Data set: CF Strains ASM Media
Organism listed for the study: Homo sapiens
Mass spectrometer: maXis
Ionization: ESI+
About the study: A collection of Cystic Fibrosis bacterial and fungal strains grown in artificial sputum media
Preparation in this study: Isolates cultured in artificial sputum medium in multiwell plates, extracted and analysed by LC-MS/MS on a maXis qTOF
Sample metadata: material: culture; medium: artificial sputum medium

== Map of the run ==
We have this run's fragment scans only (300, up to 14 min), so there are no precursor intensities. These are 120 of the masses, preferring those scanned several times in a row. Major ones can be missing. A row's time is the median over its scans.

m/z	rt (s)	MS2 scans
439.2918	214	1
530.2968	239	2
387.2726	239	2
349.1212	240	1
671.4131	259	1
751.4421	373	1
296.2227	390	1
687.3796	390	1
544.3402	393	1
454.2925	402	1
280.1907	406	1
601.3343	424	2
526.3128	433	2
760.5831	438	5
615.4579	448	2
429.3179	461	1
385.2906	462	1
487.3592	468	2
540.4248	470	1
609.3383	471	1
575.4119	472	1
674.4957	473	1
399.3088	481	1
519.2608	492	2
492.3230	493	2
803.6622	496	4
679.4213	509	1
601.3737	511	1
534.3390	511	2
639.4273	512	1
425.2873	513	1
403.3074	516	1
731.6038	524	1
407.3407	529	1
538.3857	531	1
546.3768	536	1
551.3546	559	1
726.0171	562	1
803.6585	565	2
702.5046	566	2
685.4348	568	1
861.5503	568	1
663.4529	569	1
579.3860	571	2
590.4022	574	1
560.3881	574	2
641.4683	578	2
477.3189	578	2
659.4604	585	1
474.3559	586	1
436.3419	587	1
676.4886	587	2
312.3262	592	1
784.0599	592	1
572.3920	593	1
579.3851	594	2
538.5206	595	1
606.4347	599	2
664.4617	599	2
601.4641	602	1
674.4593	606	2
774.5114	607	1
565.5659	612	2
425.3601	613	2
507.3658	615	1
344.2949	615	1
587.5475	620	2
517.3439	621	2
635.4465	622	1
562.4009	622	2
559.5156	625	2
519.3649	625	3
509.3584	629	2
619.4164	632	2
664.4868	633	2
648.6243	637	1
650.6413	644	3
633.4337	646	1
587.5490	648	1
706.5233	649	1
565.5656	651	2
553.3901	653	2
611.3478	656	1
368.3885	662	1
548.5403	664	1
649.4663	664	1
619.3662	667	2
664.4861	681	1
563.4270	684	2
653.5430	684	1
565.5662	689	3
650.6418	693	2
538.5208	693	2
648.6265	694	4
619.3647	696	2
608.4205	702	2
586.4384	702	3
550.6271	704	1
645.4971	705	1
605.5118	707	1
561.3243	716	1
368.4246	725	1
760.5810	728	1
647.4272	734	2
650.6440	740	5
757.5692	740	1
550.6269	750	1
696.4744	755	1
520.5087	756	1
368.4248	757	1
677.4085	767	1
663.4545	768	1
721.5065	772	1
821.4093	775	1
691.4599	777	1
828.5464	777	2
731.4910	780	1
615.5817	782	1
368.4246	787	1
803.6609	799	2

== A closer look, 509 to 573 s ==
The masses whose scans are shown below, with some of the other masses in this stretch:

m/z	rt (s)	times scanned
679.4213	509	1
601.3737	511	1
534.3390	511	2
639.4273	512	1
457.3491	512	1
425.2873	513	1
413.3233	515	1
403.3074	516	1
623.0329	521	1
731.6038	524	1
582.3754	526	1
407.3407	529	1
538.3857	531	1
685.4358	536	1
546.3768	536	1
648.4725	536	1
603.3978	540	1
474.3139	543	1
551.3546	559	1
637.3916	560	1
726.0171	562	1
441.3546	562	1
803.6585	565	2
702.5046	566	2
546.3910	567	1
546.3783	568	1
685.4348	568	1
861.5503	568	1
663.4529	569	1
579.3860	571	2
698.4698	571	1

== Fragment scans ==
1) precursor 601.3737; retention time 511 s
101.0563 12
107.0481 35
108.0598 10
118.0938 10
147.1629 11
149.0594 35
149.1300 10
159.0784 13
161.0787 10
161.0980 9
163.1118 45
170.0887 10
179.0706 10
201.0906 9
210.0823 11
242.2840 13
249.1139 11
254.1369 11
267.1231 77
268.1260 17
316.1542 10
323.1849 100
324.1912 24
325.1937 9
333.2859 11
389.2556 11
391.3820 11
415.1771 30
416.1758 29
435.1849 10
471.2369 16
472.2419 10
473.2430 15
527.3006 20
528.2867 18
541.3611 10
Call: Ion C35H53O8+, likely [M+H]+ of C35H52O8; structure open. Confidence 0.74. Class: Benzene and substituted derivatives.
Structure candidates for C35H52O8 [M+H]+, most likely first:
  CC(C)(C)c1cc(CCC(=O)OCC(CO)(CO)COC(=O)CCc2cc(C(C)(C)C)c(O)c(C(C)(C)C)c2)ccc1O (in silico), p=0.12
  other, p=0.88
Peaks:
  m/z 527.3006 C31H43O7+ (C4H10O lost)
  m/z 471.2369 C27H35O7+
  m/z 415.1771 C23H27O7+
  m/z 389.2556 C20H37O7+
  m/z 323.1849 C18H27O5+
  m/z 267.1231 C14H19O5+
  m/z 249.1139 C14H17O4+
  m/z 201.0906 C13H13O2+
  m/z 179.0706 C10H11O3+
  m/z 163.1118 C11H15O+
  m/z 149.0594 C9H9O2+
  m/z 107.0481 C7H7O+

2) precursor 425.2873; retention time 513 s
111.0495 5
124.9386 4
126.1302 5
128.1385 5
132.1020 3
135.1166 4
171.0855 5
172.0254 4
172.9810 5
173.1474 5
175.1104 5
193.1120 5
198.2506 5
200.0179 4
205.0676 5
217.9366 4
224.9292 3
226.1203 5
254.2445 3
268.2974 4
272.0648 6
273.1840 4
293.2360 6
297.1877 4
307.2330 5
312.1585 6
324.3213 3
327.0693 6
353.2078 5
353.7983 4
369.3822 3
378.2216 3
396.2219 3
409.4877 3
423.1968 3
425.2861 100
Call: Tentative composition C22H42NaO6+. Another ion of the same compound would help confirm this.

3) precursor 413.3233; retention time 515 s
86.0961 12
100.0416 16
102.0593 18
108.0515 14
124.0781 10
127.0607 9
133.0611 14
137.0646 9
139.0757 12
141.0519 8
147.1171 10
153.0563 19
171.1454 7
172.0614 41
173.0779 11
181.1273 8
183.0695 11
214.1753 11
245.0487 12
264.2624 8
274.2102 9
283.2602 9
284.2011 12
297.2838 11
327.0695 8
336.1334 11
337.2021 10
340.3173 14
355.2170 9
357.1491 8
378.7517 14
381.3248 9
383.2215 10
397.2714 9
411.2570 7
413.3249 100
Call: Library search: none. No formula scored well. Fragments with one fitting formula: 147.1171 C11H15+, 86.0961 C5H12N+.

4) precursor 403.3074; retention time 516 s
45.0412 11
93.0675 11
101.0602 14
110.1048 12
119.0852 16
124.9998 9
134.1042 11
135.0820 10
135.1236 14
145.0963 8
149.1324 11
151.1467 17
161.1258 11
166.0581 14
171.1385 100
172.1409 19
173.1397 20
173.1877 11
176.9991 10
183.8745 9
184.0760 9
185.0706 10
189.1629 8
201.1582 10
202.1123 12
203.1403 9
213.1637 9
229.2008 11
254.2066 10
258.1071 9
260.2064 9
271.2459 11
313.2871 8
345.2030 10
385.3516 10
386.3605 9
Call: Tentatively Triethylene glycol bis(2-ethylhexanoate), CCCCC(CC)C(=O)OCCOCCOCCOC(=O)C(CC)CCCC (C22H42O6, [M+H]+).

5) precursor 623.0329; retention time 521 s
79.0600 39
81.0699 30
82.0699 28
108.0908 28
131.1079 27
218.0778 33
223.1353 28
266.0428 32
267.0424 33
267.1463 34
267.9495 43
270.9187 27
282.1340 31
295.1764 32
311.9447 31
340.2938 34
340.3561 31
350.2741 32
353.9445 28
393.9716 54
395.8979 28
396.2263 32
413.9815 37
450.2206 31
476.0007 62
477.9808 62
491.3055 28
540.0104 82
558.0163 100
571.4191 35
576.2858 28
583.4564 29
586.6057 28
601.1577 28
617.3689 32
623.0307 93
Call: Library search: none. No formula scored well. Fragments with one fitting formula: 131.1079 C7H15O2+, 81.0699 C6H9+.

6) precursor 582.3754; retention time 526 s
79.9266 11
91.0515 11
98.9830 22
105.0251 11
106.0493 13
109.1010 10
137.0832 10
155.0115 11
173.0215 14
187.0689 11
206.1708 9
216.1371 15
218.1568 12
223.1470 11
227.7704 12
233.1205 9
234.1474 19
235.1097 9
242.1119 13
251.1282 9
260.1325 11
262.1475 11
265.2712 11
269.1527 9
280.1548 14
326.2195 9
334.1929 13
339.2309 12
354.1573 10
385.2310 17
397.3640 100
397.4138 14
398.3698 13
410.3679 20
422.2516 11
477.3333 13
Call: Tentative composition C28H57NO9P+.

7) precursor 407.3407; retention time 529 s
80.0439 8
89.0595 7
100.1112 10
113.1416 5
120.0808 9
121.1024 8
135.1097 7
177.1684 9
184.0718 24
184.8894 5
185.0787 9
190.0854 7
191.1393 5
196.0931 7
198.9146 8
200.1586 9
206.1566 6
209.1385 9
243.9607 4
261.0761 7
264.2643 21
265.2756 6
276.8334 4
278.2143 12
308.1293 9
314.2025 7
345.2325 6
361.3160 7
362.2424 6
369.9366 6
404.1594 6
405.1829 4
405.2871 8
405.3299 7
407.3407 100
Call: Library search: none. No formula scored well. Fragments with one fitting formula: 121.1024 C9H13+, 120.0808 C8H10N+, 100.1112 C6H14N+, 89.0595 C4H9O2+.

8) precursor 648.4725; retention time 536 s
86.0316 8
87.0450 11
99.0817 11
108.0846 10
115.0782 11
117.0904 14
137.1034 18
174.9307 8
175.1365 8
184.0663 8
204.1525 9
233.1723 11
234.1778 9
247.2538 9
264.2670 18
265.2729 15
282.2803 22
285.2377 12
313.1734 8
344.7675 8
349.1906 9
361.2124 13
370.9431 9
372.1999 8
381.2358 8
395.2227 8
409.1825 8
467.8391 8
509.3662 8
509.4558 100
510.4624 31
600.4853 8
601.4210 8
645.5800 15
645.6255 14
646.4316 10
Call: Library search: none. No formula scored well. Fragments with one fitting formula: 99.0817 C6H11O+, 87.0450 C4H7O2+.

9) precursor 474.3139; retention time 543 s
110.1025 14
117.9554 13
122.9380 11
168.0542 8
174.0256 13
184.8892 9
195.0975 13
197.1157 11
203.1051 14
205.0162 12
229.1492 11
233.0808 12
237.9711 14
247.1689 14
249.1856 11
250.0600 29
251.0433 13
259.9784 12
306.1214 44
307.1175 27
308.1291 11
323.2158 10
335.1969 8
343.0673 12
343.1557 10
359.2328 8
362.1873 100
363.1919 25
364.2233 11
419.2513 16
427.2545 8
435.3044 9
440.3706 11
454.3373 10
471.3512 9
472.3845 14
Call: Tentative composition C28H45NO3P+. A better scan would help confirm this. Some main peaks are unassigned, so the spectrum may be mixed.

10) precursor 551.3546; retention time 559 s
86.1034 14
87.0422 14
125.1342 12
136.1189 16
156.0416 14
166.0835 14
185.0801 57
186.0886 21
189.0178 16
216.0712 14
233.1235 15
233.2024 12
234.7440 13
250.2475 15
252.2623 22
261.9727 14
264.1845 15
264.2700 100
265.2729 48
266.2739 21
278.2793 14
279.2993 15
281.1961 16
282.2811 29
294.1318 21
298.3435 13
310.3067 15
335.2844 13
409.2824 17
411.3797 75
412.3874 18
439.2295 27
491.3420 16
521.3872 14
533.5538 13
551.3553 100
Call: Tentative composition C29H52NaO8+. A better scan would help confirm this.

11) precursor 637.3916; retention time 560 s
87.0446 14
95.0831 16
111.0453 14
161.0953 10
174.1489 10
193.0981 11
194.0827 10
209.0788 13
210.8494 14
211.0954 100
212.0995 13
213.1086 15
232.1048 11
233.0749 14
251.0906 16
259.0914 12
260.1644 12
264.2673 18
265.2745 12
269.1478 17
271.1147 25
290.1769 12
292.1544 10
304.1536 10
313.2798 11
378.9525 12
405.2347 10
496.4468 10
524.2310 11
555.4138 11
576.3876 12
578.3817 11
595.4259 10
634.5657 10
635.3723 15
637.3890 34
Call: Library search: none. No formula scored well. Fragments with one fitting formula: 111.0453 C6H7O2+, 87.0446 C4H7O2+.

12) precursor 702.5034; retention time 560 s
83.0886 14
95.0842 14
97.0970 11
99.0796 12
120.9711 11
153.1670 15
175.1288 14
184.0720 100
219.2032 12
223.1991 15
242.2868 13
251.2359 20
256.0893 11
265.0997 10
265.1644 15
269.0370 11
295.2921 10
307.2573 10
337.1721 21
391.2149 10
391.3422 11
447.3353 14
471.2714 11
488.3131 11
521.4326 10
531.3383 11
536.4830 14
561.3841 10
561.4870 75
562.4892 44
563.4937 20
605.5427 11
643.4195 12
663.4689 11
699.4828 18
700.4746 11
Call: Tentative composition C38H73NO8P+. Confidence 0.83. Class: Glycerophospholipids.
Peaks:
  m/z 561.4870 C36H65O4+
  m/z 488.3131 C25H47NO6P+
  m/z 391.3422 C22H47O5+
  m/z 251.2359 C17H31O+
  m/z 184.0720 C5H15NO4P+
  m/z 99.0796 C6H11O+

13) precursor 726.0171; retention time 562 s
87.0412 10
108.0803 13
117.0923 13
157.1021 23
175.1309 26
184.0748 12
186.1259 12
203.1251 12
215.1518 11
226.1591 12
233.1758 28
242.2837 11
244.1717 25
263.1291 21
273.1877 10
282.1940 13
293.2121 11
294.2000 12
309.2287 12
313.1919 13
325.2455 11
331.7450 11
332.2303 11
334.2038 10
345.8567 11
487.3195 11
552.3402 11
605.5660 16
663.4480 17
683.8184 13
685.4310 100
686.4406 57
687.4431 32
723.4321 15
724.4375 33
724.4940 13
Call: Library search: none. No formula scored well. Fragments with one fitting formula: 157.1021 C12H13+, 117.0923 C6H13O2+.

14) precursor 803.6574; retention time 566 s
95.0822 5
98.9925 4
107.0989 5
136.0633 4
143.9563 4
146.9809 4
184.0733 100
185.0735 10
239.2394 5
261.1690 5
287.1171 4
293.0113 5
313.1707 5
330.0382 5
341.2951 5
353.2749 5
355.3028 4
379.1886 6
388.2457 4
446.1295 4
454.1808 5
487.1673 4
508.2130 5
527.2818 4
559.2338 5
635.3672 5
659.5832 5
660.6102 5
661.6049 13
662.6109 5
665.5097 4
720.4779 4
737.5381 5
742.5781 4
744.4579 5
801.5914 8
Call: Tentative composition C45H92N2O7P+. A better scan would help confirm this. Confidence 0.73.
Peaks:
  m/z 184.0733 C5H15NO4P+

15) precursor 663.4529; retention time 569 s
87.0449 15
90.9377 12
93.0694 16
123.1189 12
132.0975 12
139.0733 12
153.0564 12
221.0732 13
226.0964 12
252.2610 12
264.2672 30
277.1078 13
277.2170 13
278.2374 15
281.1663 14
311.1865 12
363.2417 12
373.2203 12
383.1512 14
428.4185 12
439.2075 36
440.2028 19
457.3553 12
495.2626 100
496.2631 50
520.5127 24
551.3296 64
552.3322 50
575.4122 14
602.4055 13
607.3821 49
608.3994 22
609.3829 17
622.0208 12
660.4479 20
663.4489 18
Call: Ion C42H64O4P+, likely [M+H]+ of C42H63O4P; structure open.

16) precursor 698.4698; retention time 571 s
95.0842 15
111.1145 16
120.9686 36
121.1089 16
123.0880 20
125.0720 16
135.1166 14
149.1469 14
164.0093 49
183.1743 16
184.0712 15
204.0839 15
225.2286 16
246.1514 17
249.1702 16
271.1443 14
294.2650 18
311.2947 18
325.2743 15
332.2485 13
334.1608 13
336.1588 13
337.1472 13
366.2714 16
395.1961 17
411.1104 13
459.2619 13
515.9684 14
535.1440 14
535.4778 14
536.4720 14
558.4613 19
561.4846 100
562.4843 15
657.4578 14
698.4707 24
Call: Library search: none. No formula scored well. Fragments with one fitting formula: 135.1166 C10H15+, 125.0720 C6H9N2O+.

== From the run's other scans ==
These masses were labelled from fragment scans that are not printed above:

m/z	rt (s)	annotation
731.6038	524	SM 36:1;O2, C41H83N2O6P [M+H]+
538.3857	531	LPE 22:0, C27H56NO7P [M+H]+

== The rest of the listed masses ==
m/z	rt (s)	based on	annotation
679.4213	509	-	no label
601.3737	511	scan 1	probably C35H52O8 [M+H]+
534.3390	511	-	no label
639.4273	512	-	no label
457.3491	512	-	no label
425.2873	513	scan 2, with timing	probably [M+Na]+ of the molecule that gives 403.3074 (tentatively Triethylene glycol bis(2-ethylhexanoate)), usually a lab contaminant
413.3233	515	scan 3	no label
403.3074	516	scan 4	tentatively Triethylene glycol bis(2-ethylhexanoate), C22H42O6 [M+H]+, usually a lab contaminant
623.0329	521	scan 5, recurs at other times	no label (perhaps background, or a peak's tail)
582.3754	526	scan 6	tentatively C28H57NO9P+
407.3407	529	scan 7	no label
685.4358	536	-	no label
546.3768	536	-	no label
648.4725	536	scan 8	no label
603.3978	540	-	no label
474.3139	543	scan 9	tentatively C28H45NO3P+ (the spectrum may be mixed)
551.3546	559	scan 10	tentatively C29H52NaO8+
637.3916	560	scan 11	no label
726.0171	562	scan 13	no label
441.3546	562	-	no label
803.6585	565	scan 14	tentatively C45H92N2O7P+
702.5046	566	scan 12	tentatively C38H73NO8P+
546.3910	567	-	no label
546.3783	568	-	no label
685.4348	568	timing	probably [M+Na]+ of the molecule that gives 663.4529 (C42H63O4P)
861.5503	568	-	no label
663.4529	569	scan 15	probably C42H63O4P [M+H]+
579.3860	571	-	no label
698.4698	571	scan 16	no label

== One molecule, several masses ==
- At 516 s, 2 masses probably come from one molecule, tentatively Triethylene glycol bis(2-ethylhexanoate) (C22H42O6), usually a lab contaminant: 403.3074 [M+H]+ and 425.2873 [M+Na]+.
- At 569 s, 2 masses probably come from one molecule, C42H63O4P: 663.4529 [M+H]+ and 685.4348 [M+Na]+.